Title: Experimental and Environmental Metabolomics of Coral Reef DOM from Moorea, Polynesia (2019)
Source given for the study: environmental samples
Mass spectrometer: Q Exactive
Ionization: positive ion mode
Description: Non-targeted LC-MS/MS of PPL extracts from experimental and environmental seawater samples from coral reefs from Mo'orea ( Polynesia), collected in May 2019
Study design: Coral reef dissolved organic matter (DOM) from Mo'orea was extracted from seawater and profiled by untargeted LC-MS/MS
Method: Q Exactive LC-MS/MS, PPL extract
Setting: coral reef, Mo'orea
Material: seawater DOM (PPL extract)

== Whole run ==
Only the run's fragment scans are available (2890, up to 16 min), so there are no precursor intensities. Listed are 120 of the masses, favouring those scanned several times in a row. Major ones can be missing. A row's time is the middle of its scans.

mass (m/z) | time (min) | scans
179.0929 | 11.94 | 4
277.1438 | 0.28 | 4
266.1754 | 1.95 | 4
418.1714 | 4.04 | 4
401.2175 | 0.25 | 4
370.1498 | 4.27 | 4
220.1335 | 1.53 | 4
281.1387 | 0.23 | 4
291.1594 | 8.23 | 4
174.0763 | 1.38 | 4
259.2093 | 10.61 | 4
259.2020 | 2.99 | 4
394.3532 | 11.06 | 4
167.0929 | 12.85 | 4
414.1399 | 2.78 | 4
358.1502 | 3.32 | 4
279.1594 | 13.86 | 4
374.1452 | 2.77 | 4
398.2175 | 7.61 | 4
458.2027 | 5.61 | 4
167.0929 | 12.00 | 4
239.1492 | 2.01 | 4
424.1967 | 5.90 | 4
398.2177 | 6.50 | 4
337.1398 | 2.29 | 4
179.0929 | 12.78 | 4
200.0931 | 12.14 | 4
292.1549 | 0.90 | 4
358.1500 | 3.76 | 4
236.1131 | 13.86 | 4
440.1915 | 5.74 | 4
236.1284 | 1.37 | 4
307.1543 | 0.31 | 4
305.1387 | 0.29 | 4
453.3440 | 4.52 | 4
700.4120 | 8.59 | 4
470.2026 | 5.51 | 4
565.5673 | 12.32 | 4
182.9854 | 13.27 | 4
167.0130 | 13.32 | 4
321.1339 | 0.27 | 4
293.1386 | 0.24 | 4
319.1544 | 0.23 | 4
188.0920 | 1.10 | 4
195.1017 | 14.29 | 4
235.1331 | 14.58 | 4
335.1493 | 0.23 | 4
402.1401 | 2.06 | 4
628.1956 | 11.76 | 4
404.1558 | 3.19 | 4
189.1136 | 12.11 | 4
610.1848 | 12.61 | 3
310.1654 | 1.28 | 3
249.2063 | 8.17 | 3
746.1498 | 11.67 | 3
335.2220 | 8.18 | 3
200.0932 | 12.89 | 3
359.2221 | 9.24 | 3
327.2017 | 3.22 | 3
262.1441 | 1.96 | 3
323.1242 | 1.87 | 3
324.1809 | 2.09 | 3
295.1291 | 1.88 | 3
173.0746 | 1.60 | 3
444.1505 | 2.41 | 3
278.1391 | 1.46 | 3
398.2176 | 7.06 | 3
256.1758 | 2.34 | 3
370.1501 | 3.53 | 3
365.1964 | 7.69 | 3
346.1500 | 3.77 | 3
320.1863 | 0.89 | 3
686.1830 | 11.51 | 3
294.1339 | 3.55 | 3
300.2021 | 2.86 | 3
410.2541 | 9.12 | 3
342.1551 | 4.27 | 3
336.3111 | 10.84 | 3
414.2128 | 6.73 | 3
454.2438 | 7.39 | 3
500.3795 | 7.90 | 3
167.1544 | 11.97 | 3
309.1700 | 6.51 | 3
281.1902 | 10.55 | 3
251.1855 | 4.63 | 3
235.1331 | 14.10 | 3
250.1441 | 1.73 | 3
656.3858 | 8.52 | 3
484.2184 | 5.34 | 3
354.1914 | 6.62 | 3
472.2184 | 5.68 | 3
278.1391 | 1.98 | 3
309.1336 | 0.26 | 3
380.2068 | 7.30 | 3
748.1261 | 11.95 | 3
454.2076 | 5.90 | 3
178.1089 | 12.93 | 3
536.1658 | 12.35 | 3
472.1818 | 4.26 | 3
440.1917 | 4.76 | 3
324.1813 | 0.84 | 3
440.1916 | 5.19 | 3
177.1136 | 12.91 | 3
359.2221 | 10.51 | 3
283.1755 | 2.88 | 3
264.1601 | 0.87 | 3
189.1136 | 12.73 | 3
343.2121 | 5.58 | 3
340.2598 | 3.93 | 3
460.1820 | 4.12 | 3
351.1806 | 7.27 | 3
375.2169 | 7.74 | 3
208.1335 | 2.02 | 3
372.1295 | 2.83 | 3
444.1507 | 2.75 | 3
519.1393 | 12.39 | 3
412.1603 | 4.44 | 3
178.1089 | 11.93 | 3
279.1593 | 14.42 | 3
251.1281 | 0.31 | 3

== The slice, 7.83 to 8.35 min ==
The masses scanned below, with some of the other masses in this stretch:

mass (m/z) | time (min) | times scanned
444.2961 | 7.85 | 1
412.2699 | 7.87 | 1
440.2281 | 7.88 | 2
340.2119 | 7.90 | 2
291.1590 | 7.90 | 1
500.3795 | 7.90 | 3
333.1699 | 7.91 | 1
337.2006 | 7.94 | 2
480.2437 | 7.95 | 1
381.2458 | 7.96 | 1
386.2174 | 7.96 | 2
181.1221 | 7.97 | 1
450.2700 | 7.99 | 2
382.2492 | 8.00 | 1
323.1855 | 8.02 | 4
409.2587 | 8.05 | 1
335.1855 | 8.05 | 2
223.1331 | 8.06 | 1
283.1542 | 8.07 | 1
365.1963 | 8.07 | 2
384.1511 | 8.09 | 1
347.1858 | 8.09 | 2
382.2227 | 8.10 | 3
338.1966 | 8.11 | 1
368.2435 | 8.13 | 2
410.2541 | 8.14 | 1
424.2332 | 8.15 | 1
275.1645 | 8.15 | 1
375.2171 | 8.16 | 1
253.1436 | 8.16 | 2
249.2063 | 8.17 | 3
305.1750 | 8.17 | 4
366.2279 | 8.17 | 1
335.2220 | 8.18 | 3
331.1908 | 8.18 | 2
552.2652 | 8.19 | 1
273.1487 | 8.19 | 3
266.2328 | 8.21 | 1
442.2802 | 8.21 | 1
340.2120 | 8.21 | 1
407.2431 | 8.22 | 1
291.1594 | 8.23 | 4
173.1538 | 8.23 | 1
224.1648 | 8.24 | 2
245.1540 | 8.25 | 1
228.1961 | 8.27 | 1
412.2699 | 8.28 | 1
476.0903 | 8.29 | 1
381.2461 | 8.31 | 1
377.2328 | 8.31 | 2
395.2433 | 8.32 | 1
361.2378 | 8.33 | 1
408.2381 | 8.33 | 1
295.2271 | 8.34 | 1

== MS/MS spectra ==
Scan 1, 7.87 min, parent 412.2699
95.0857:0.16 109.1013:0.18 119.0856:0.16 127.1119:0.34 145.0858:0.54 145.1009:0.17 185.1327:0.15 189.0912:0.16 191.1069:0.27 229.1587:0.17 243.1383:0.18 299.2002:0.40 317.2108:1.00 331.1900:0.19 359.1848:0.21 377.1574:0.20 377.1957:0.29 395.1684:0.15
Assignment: Ion C22H38NO6+, likely [M+NH4]+ of C22H34O6; structure open. Estimated probability 0.95.
Peaks: 331.1900 C20H27O4+; 317.2108 C20H29O3+; 299.2002 C20H27O2+; 191.1069 C12H15O2+; 189.0912 C12H13O2+; 185.1327 C14H17+; 127.1119 C8H15O+; 119.0856 C9H11+; 109.1013 C8H13+; 95.0857 C7H11+

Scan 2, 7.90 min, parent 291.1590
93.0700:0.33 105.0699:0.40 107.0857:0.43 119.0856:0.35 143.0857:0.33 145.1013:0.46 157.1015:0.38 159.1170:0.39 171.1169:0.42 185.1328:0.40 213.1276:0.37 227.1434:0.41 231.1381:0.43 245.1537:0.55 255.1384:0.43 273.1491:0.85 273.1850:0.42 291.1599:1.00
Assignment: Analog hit: parthenolide | C=C1C(=O)OC2C1CCC(C)=CCCC1(C)OC21 | [M+H]+ | delta +42.0106 | +C2H2O. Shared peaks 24, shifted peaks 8. That gives C17H22O4 ([M+H]+). The scaffold is a hypothesis.
Peaks: 291.1599 precursor; 273.1491 C17H21O3+ (H2O lost); 255.1384 C17H19O2+ (2 H2O lost); 245.1537 C16H21O2+ (CH2O2 lost); 231.1381 C15H19O2+ (C2H4O2 lost); 227.1434 C16H19O+ (CH2O2 + H2O lost); 213.1276 C15H17O+ (C2H6O3 lost); 185.1328 C14H17+; 171.1169 C13H15+; 159.1170 C12H15+; 157.1015 C12H13+; 143.0857 C11H11+; 119.0856 C9H11+; 107.0857 C8H11+; 105.0699 C8H9+; 93.0700 C7H9+

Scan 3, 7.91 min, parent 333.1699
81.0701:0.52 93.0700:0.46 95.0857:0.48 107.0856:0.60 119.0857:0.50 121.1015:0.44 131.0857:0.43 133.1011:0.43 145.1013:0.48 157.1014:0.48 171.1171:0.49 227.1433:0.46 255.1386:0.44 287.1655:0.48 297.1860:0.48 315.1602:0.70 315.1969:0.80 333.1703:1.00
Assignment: Composition C19H25O5+; not identified further. Estimated probability 1.00.
Peaks: 333.1703 precursor; 315.1602 C19H23O4+ (H2O lost); 287.1655 C18H23O3+ (CH2O2 lost); 255.1386 C17H19O2+ (C2H6O3 lost); 227.1433 C16H19O+; 171.1171 C13H15+; 157.1014 C12H13+; 133.1011 C10H13+; 131.0857 C10H11+; 121.1015 C9H13+; 119.0857 C9H11+; 107.0856 C8H11+; 95.0857 C7H11+; 93.0700 C7H9+; 81.0701 C6H9+

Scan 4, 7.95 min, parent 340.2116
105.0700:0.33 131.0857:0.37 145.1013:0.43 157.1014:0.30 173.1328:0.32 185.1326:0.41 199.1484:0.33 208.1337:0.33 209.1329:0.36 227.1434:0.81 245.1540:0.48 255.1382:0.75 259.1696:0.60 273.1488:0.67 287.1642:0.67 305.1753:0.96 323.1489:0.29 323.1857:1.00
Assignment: Composition C18H30NO5+; not identified further. Estimated probability 1.00.
Peaks: 323.1857 C18H27O5+ (NH3 lost); 305.1753 C18H25O4+ (H2O + NH3 lost); 287.1642 C18H23O3+ (2 H2O + NH3 lost); 273.1488 C17H21O3+; 259.1696 C17H23O2+; 255.1382 C17H19O2+; 245.1540 C16H21O2+; 227.1434 C16H19O+; 209.1329 C16H17+; 208.1337 C12H18NO2+; 199.1484 C15H19+; 185.1326 C14H17+; 173.1328 C13H17+; 157.1014 C12H13+; 131.0857 C10H11+; 105.0700 C8H9+

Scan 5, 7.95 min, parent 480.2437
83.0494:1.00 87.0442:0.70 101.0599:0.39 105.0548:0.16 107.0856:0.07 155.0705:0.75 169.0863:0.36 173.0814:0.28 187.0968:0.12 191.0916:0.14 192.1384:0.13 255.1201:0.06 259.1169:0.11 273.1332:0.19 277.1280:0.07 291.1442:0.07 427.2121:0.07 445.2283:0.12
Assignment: Ion C21H38NO11+, likely [M+NH4]+ of C21H34O11; structure open. Estimated probability 0.99. Class: Carboxylic acids and derivatives.
Peaks: 291.1442 C13H23O7+; 277.1280 C12H21O7+; 273.1332 C13H21O6+; 192.1384 C12H18NO+; 191.0916 C8H15O5+; 187.0968 C9H15O4+; 173.0814 C8H13O4+; 169.0863 C9H13O3+; 155.0705 C8H11O3+; 107.0856 C8H11+; 105.0548 C4H9O3+; 101.0599 C5H9O2+; 87.0442 C4H7O2+; 83.0494 C5H7O+

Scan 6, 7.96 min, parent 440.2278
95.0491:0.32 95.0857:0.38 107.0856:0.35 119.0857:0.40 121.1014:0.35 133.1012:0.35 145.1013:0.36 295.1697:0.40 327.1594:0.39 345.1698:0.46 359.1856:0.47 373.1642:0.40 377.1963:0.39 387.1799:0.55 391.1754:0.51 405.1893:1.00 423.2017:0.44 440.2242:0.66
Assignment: Losses from the precursor: NH3 to 423.2017. Fragments with one fitting formula: 133.1012 C10H13+, 121.1014 C9H13+, 119.0857 C9H11+, 107.0856 C8H11+, 95.0857 C7H11+, 95.0491 C6H7O+.

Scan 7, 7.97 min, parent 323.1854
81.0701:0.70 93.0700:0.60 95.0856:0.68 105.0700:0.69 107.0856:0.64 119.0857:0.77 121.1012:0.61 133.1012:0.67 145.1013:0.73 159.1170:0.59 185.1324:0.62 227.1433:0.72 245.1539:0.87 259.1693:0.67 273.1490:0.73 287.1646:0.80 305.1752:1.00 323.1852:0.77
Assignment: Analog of Verrucarol (CC1=CC2OC3CC(O)C(C)(C2(CO)CC1)C31CO1); mass difference +56.0262, +C3H4O. 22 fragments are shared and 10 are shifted. Formula C18H26O5, [M+H]+. Treat the relationship as a lead only.
Peaks: 323.1852 precursor; 305.1752 C18H25O4+ (H2O lost); 287.1646 C18H23O3+ (2 H2O lost); 259.1693 C17H23O2+ (CH2O2 + H2O lost); 245.1539 C16H21O2+ (C2H6O3 lost); 227.1433 C16H19O+; 185.1324 C14H17+; 159.1170 C12H15+; 133.1012 C10H13+; 121.1012 C9H13+; 119.0857 C9H11+; 107.0856 C8H11+; 105.0700 C8H9+; 95.0856 C7H11+; 93.0700 C7H9+; 81.0701 C6H9+

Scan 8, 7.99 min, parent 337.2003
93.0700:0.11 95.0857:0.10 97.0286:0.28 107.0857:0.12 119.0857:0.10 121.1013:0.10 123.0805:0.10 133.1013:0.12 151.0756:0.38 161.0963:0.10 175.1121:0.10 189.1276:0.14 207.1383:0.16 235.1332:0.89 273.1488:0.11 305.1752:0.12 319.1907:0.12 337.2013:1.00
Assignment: Composition C19H29O5+; not identified further. Estimated probability 1.00.
Peaks: 337.2013 precursor; 319.1907 C19H27O4+ (H2O lost); 305.1752 C18H25O4+ (CH4O lost); 273.1488 C17H21O3+; 235.1332 C14H19O3+; 207.1383 C13H19O2+; 189.1276 C13H17O+; 175.1121 C12H15O+; 161.0963 C11H13O+; 151.0756 C9H11O2+; 133.1013 C10H13+; 123.0805 C8H11O+; 121.1013 C9H13+; 119.0857 C9H11+; 107.0857 C8H11+; 97.0286 C5H5O2+; 95.0857 C7H11+; 93.0700 C7H9+

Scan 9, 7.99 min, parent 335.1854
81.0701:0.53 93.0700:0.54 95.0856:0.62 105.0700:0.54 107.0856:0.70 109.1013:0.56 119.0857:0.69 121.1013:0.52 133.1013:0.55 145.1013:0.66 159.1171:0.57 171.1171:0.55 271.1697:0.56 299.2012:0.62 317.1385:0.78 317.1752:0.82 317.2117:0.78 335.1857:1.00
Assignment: Ion C19H27O5+, likely [M+H]+ of C19H26O5; structure open. Estimated probability 0.83.
Peaks: 335.1857 precursor; 317.1752 C19H25O4+ (H2O lost); 271.1697 C18H23O2+ (CH2O2 + H2O lost); 171.1171 C13H15+; 159.1171 C12H15+; 133.1013 C10H13+; 121.1013 C9H13+; 119.0857 C9H11+; 109.1013 C8H13+; 107.0856 C8H11+; 105.0700 C8H9+; 95.0856 C7H11+; 93.0700 C7H9+; 81.0701 C6H9+

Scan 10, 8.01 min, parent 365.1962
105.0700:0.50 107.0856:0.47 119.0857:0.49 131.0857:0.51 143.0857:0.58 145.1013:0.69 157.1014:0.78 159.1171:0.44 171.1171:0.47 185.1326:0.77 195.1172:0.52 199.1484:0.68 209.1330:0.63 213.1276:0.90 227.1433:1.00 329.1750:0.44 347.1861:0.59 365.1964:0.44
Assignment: Composition C20H29O6+; not identified further. Estimated probability 1.00.
Peaks: 365.1964 precursor; 347.1861 C20H27O5+ (H2O lost); 329.1750 C20H25O4+ (2 H2O lost); 227.1433 C16H19O+; 213.1276 C15H17O+; 199.1484 C15H19+; 195.1172 C15H15+; 185.1326 C14H17+; 171.1171 C13H15+; 159.1171 C12H15+; 157.1014 C12H13+; 143.0857 C11H11+; 131.0857 C10H11+; 119.0857 C9H11+; 107.0856 C8H11+; 105.0700 C8H9+

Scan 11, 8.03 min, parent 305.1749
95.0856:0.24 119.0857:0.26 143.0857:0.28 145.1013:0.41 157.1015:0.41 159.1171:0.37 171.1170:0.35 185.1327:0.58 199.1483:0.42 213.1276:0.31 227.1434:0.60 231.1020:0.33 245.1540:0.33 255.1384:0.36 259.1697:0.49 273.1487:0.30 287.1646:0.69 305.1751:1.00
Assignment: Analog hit: Damsin | C=C1C(=O)OC2C1CCC(C)C1CCC(=O)C12C | [M+H]+ | delta +56.0262 | +C3H4O. 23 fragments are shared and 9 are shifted. Ion C18H25O4+, neutral C18H24O4. Treat the relationship as a lead only.
Peaks: 305.1751 precursor; 287.1646 C18H23O3+ (H2O lost); 259.1697 C17H23O2+ (CH2O2 lost); 245.1540 C16H21O2+ (C2H4O2 lost); 231.1020 C14H15O3+ (C4H10O lost); 227.1434 C16H19O+ (C2H6O3 lost); 213.1276 C15H17O+ (C3H8O3 lost); 185.1327 C14H17+; 171.1170 C13H15+; 159.1171 C12H15+; 157.1015 C12H13+; 143.0857 C11H11+; 119.0857 C9H11+; 95.0856 C7H11+

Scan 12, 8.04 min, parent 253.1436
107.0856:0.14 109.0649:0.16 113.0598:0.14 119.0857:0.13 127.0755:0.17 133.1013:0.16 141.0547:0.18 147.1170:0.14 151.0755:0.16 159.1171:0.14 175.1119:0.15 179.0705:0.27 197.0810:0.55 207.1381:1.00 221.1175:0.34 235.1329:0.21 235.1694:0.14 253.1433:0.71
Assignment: Ion C14H21O4+, likely [M+H]+ of C14H20O4; structure open. Estimated probability 0.89.
Peaks: 253.1433 precursor; 235.1329 C14H19O3+ (H2O lost); 221.1175 C13H17O3+ (CH4O lost); 207.1381 C13H19O2+ (CH2O2 lost); 197.0810 C10H13O4+ (C4H8 lost); 179.0705 C10H11O3+ (C4H10O lost); 175.1119 C12H15O+ (C2H6O3 lost); 159.1171 C12H15+ (C2H6O4 lost); 151.0755 C9H11O2+; 147.1170 C11H15+; 141.0547 C7H9O3+; 133.1013 C10H13+; 127.0755 C7H11O2+; 119.0857 C9H11+; 113.0598 C6H9O2+; 109.0649 C7H9O+; 107.0856 C8H11+

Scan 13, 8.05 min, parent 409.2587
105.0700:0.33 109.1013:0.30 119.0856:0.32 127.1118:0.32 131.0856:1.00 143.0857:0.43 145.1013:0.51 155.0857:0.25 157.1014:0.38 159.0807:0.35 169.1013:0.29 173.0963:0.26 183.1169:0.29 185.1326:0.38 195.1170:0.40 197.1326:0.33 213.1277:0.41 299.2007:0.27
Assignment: Ion C23H37O6+, likely [M+H]+ of C23H36O6; structure open. Estimated probability 0.90.
Peaks: 299.2007 C20H27O2+; 213.1277 C15H17O+; 197.1326 C15H17+; 195.1170 C15H15+; 185.1326 C14H17+; 183.1169 C14H15+; 173.0963 C12H13O+; 169.1013 C13H13+; 159.0807 C11H11O+; 157.1014 C12H13+; 155.0857 C12H11+; 143.0857 C11H11+; 131.0856 C10H11+; 127.1118 C8H15O+; 119.0856 C9H11+; 109.1013 C8H13+; 105.0700 C8H9+

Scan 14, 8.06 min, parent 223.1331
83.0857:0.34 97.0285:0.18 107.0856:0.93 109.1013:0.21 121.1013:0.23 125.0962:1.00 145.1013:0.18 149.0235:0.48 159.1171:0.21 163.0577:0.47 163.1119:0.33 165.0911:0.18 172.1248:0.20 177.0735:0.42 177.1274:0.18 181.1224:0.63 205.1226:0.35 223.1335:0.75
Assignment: Composition C13H19O3+; not identified further. Estimated probability 1.00.
Peaks: 223.1335 precursor; 205.1226 C13H17O2+ (H2O lost); 181.1224 C11H17O2+ (C2H2O lost); 177.1274 C12H17O+ (CH2O2 lost); 165.0911 C10H13O2+ (C3H6O lost); 163.1119 C11H15O+ (C2H4O2 lost); 159.1171 C12H15+ (CH2O2 + H2O lost); 125.0962 C8H13O+ (C5H6O2 lost); 121.1013 C9H13+; 109.1013 C8H13+; 107.0856 C8H11+; 97.0285 C5H5O2+; 83.0857 C6H11+

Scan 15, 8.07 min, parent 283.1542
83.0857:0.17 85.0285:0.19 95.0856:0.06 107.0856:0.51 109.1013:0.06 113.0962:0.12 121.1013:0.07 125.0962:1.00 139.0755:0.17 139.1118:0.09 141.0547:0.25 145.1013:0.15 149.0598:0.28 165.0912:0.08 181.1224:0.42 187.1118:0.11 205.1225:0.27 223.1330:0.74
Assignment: Composition C15H23O5+; not identified further. Estimated probability 1.00.
Peaks: 223.1330 C13H19O3+ (C2H4O2 lost); 205.1225 C13H17O2+ (C2H6O3 lost); 187.1118 C13H15O+; 181.1224 C11H17O2+; 165.0912 C10H13O2+; 149.0598 C9H9O2+; 141.0547 C7H9O3+; 139.1118 C9H15O+; 139.0755 C8H11O2+; 125.0962 C8H13O+; 121.1013 C9H13+; 113.0962 C7H13O+; 109.1013 C8H13+; 107.0856 C8H11+; 95.0856 C7H11+; 85.0285 C4H5O2+; 83.0857 C6H11+

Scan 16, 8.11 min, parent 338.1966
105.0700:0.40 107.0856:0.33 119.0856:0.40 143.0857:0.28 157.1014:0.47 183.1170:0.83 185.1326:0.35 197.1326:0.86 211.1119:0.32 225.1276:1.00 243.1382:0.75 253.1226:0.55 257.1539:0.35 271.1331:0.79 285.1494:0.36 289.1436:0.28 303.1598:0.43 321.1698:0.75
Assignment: Ion C18H28NO5+, likely [M+NH4]+ of C18H24O5; structure open. Estimated probability 1.00.
Peaks: 321.1698 C18H25O5+ (NH3 lost); 303.1598 C18H23O4+ (H2O + NH3 lost); 289.1436 C17H21O4+; 285.1494 C18H21O3+ (2 H2O + NH3 lost); 271.1331 C17H19O3+; 257.1539 C17H21O2+; 253.1226 C17H17O2+; 243.1382 C16H19O2+; 225.1276 C16H17O+; 211.1119 C15H15O+; 197.1326 C15H17+; 185.1326 C14H17+; 183.1170 C14H15+; 157.1014 C12H13+; 143.0857 C11H11+; 119.0856 C9H11+; 107.0856 C8H11+; 105.0700 C8H9+

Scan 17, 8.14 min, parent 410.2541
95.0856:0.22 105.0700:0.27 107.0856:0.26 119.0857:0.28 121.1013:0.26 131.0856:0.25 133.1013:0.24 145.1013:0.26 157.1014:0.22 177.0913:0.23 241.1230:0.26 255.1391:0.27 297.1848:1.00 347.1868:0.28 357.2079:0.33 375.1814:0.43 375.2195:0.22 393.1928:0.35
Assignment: Ion C22H36NO6+, likely [M+NH4]+ of C22H32O6; structure open. Estimated probability 0.97.
Peaks: 347.1868 C20H27O5+; 297.1848 C20H25O2+; 177.0913 C11H13O2+; 157.1014 C12H13+; 133.1013 C10H13+; 131.0856 C10H11+; 121.1013 C9H13+; 119.0857 C9H11+; 107.0856 C8H11+; 105.0700 C8H9+; 95.0856 C7H11+

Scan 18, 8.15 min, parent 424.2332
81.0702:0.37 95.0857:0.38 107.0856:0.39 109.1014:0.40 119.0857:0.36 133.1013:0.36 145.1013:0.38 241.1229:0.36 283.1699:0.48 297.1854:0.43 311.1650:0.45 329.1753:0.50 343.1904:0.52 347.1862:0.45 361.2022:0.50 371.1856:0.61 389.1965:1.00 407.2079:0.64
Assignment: Ion C22H34NO7+, likely [M+NH4]+ of C22H30O7; structure open. Estimated probability 0.95.
Peaks: 407.2079 C22H31O7+ (NH3 lost); 389.1965 C22H29O6+ (H2O + NH3 lost); 371.1856 C22H27O5+ (2 H2O + NH3 lost); 361.2022 C21H29O5+ (CH5NO2 lost); 347.1862 C20H27O5+ (C2H7NO2 lost); 343.1904 C21H27O4+; 329.1753 C20H25O4+; 311.1650 C20H23O3+; 297.1854 C20H25O2+; 283.1699 C19H23O2+; 133.1013 C10H13+; 119.0857 C9H11+; 109.1014 C8H13+; 107.0856 C8H11+; 95.0857 C7H11+; 81.0702 C6H9+

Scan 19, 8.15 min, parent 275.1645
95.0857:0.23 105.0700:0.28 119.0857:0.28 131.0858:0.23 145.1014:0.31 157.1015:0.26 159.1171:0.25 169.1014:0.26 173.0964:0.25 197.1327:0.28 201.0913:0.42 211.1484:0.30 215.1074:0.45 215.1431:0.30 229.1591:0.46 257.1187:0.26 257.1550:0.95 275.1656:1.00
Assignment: Composition C17H23O3+; not identified further. Estimated probability 1.00.
Peaks: 275.1656 precursor; 229.1591 C16H21O+ (CH2O2 lost); 215.1431 C15H19O+ (C2H4O2 lost); 215.1074 C14H15O2+ (C3H8O lost); 211.1484 C16H19+ (CH2O2 + H2O lost); 201.0913 C13H13O2+ (C4H10O lost); 197.1327 C15H17+ (C2H6O3 lost); 173.0964 C12H13O+; 169.1014 C13H13+; 159.1171 C12H15+; 157.1015 C12H13+; 131.0858 C10H11+; 119.0857 C9H11+; 105.0700 C8H9+; 95.0857 C7H11+

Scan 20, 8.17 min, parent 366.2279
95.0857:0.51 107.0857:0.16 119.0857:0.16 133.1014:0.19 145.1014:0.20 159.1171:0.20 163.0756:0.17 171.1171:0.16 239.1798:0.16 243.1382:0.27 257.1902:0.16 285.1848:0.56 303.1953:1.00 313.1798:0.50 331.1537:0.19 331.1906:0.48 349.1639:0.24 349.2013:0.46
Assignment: Ion C20H32NO5+, likely [M+NH4]+ of C20H28O5; structure open. Estimated probability 0.99.
Peaks: 349.2013 C20H29O5+ (NH3 lost); 331.1906 C20H27O4+ (H2O + NH3 lost); 313.1798 C20H25O3+ (2 H2O + NH3 lost); 303.1953 C19H27O3+ (CH5NO2 lost); 285.1848 C19H25O2+; 257.1902 C18H25O+; 239.1798 C18H23+; 171.1171 C13H15+; 163.0756 C10H11O2+; 159.1171 C12H15+; 133.1014 C10H13+; 119.0857 C9H11+; 107.0857 C8H11+; 95.0857 C7H11+

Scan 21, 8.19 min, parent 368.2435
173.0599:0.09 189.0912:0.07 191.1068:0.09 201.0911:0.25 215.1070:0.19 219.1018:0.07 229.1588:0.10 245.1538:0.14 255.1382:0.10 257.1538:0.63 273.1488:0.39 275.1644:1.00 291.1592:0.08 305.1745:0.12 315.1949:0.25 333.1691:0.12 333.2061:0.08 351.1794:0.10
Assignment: Ion C20H34NO5+, likely [M+NH4]+ of C20H30O5; structure open. Estimated probability 0.92.
Peaks: 333.2061 C20H29O4+ (H2O + NH3 lost); 315.1949 C20H27O3+ (2 H2O + NH3 lost); 305.1745 C18H25O4+; 291.1592 C17H23O4+; 275.1644 C17H23O3+; 273.1488 C17H21O3+; 257.1538 C17H21O2+; 255.1382 C17H19O2+; 201.0911 C13H13O2+; 191.1068 C12H15O2+; 189.0912 C12H13O2+; 173.0599 C11H9O2+

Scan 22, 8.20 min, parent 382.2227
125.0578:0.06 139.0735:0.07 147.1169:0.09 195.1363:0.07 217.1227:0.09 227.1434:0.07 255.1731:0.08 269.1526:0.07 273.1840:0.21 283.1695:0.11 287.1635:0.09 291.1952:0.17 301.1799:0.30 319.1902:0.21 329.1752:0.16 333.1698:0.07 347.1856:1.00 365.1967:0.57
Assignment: Ion C20H32NO6+, likely [M+NH4]+ of C20H28O6; structure open. Estimated probability 0.98.
Peaks: 365.1967 C20H29O6+ (NH3 lost); 347.1856 C20H27O5+ (H2O + NH3 lost); 333.1698 C19H25O5+; 329.1752 C20H25O4+ (2 H2O + NH3 lost); 319.1902 C19H27O4+ (CH5NO2 lost); 301.1799 C19H25O3+; 291.1952 C18H27O3+ (C2H5NO3 lost); 283.1695 C19H23O2+; 217.1227 C14H17O2+; 147.1169 C11H15+

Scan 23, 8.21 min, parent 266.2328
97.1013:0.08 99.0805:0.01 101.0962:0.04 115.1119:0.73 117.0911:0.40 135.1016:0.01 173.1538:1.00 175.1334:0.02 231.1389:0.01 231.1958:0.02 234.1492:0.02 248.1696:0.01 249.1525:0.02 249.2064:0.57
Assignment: Likely Tri(propylene glycol) butyl ether, CCCCOCC(C)OCC(C)OCC(C)O (C13H28O4, [M+NH4]+). Estimated probability 0.71. Class: Organooxygen compounds.
Peaks: 249.2064 C13H29O4+ (NH3 lost); 173.1538 C10H21O2+; 117.0911 C6H13O2+; 115.1119 C7H15O+; 97.1013 C7H13+
Ranked candidates for C13H28O4 [M+NH4]+: 71% Tri(propylene glycol) butyl ether, CCCCOCC(C)OCC(C)OCC(C)O; 8% 3-[3-(3-butoxypropoxy)propoxy]propan-1-ol, CCCCOCCCOCCCOCCCO; 21% something else

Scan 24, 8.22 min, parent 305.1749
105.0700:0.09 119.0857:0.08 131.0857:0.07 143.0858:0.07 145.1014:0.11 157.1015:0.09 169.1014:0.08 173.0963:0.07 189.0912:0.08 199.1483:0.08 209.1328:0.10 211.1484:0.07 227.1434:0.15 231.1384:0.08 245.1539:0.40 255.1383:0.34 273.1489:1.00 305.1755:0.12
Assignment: Composition C18H25O4+; not identified further. Estimated probability 1.00.
Peaks: 305.1755 precursor; 273.1489 C17H21O3+ (CH4O lost); 255.1383 C17H19O2+; 245.1539 C16H21O2+ (C2H4O2 lost); 231.1384 C15H19O2+ (C3H6O2 lost); 227.1434 C16H19O+ (C2H6O3 lost); 211.1484 C16H19+ (C2H6O4 lost); 209.1328 C16H17+; 199.1483 C15H19+; 189.0912 C12H13O2+; 173.0963 C12H13O+; 169.1014 C13H13+; 157.1015 C12H13+; 143.0858 C11H11+; 131.0857 C10H11+; 119.0857 C9H11+; 105.0700 C8H9+

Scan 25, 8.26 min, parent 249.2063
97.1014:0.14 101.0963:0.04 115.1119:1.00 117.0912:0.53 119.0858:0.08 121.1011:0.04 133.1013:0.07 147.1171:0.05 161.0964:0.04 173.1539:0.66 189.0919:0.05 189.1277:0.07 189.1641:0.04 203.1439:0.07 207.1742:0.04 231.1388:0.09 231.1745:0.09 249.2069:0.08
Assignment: Elutes with scan 23, and together they fit one molecule, C13H28O4, as [M+NH4]+ there and [M+H]+ here. The ion is then C13H29O4+.
Peaks: 249.2069 precursor; 173.1539 C10H21O2+ (C3H8O2 lost); 147.1171 C11H15+; 133.1013 C10H13+; 121.1011 C9H13+; 119.0858 C9H11+; 117.0912 C6H13O2+; 115.1119 C7H15O+; 101.0963 C6H13O+; 97.1014 C7H13+

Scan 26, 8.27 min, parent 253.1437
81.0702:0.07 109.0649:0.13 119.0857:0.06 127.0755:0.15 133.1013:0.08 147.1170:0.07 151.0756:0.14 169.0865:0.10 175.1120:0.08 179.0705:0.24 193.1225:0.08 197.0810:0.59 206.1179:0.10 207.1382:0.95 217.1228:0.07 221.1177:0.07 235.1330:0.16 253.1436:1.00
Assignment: Ion C14H21O4+, likely [M+H]+ of C14H20O4; structure open. Estimated probability 0.91.
Peaks: 253.1436 precursor; 235.1330 C14H19O3+ (H2O lost); 221.1177 C13H17O3+ (CH4O lost); 217.1228 C14H17O2+ (2 H2O lost); 207.1382 C13H19O2+ (CH2O2 lost); 197.0810 C10H13O4+ (C4H8 lost); 193.1225 C12H17O2+ (C2H4O2 lost); 179.0705 C10H11O3+ (C4H10O lost); 175.1120 C12H15O+ (C2H6O3 lost); 169.0865 C9H13O3+ (C5H8O lost); 151.0756 C9H11O2+; 147.1170 C11H15+; 133.1013 C10H13+; 127.0755 C7H11O2+; 119.0857 C9H11+; 109.0649 C7H9O+; 81.0702 C6H9+

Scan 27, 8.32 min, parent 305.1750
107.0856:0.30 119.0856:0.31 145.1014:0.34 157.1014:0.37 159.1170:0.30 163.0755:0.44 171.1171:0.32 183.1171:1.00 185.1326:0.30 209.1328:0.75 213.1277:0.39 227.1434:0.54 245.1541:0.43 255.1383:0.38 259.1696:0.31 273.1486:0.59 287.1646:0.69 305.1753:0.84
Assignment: Composition C18H25O4+; not identified further. Estimated probability 1.00.
Peaks: 305.1753 precursor; 287.1646 C18H23O3+ (H2O lost); 273.1486 C17H21O3+ (CH4O lost); 259.1696 C17H23O2+ (CH2O2 lost); 255.1383 C17H19O2+; 245.1541 C16H21O2+ (C2H4O2 lost); 227.1434 C16H19O+ (C2H6O3 lost); 213.1277 C15H17O+ (C3H8O3 lost); 209.1328 C16H17+; 185.1326 C14H17+; 183.1171 C14H15+; 171.1171 C13H15+; 163.0755 C10H11O2+; 159.1170 C12H15+; 157.1014 C12H13+; 119.0856 C9H11+; 107.0856 C8H11+

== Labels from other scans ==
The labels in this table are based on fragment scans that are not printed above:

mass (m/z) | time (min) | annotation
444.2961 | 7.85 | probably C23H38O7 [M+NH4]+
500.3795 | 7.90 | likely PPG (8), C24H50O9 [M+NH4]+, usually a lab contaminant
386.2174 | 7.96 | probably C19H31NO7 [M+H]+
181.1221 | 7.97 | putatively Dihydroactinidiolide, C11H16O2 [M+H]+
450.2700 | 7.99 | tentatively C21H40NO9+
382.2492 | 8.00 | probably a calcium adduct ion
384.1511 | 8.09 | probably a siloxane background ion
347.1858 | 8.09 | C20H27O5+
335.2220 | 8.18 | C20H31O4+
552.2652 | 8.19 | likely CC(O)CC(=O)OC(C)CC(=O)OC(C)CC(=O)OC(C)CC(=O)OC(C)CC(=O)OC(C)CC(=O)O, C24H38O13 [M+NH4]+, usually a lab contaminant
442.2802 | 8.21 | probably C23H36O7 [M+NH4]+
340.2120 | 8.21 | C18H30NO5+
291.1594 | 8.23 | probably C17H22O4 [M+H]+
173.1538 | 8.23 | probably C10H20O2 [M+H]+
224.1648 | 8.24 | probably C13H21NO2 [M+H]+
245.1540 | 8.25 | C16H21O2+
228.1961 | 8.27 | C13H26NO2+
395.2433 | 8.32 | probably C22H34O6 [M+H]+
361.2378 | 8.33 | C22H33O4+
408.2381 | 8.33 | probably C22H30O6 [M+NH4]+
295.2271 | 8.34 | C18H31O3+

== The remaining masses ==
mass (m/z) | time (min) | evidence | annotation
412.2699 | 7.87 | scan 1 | probably C22H34O6 [M+NH4]+
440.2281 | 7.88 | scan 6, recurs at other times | unassigned (perhaps background, or a peak's tail)
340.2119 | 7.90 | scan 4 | C18H30NO5+
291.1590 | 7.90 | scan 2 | probably C17H22O4 [M+H]+
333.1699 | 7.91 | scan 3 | C19H25O5+
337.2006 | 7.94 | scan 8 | C19H29O5+
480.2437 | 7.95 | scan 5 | probably C21H34O11 [M+NH4]+
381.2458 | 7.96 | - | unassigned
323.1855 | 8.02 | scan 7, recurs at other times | probably C18H26O5 [M+H]+ (perhaps background, or a peak's tail)
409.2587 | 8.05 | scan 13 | probably C23H36O6 [M+H]+
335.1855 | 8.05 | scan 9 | probably C19H26O5 [M+H]+
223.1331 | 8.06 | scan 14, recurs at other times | C13H19O3+ (perhaps background, or a peak's tail)
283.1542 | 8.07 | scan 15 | C15H23O5+
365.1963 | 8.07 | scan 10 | C20H29O6+
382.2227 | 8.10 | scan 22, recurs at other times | probably C20H28O6 [M+NH4]+ (perhaps background, or a peak's tail)
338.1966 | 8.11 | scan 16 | probably C18H24O5 [M+NH4]+
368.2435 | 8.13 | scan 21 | probably C20H30O5 [M+NH4]+
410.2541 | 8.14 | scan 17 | probably C22H32O6 [M+NH4]+
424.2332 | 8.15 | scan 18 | probably C22H30O7 [M+NH4]+
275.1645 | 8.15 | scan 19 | C17H23O3+
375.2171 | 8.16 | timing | probably [M+H-H2O]+ of the molecule that gives 410.2541 (C22H32O6)
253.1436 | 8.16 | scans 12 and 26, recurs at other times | probably C14H20O4 [M+H]+ (perhaps background, or a peak's tail)
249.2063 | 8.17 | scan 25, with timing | probably [M+H]+ of the molecule that gives 266.2328 (likely Tri(propylene glycol) butyl ether), usually a lab contaminant
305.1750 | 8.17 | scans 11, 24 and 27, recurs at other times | probably C18H24O4 [M+H]+ (perhaps background, or a peak's tail)
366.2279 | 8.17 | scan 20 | probably C20H28O5 [M+NH4]+
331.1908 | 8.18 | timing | probably [M+H-H2O]+ of the molecule that gives 366.2279 (C20H28O5)
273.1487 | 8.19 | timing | probably [M+H-H2O]+ of the molecule that gives 291.1594 (C17H22O4)
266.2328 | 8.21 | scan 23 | likely Tri(propylene glycol) butyl ether, C13H28O4 [M+NH4]+, usually a lab contaminant
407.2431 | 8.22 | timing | probably [M+H-H2O]+ of the molecule that gives 442.2802 (C23H36O7)
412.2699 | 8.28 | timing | probably [M+NH4]+ of the molecule that gives 395.2433 (C22H34O6)
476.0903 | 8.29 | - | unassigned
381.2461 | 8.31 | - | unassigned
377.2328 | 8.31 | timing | probably [M+H-H2O]+ of the molecule that gives 395.2433 (C22H34O6)

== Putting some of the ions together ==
- At 8.14 min, 2 masses probably come from one molecule, C22H32O6: 410.2541 [M+NH4]+ and 375.2171 [M+H-H2O]+.
- At 8.17 min, 2 masses probably come from one molecule, C20H28O5: 366.2279 [M+NH4]+ and 331.1908 [M+H-H2O]+.
- At 8.21 min, 2 masses probably come from one molecule, likely Tri(propylene glycol) butyl ether (C13H28O4), usually a lab contaminant: 266.2328 [M+NH4]+ and 249.2063 [M+H]+.
- At 8.21 min, 2 masses probably come from one molecule, C23H36O7: 442.2802 [M+NH4]+ and 407.2431 [M+H-H2O]+.
- At 8.23 min, 2 masses probably come from one molecule, C17H22O4: 291.1594 [M+H]+ and 273.1487 [M+H-H2O]+.
- At 8.32 min, 3 masses probably come from one molecule, C22H34O6: 395.2433 [M+H]+, 412.2699 [M+NH4]+ and 377.2328 [M+H-H2O]+.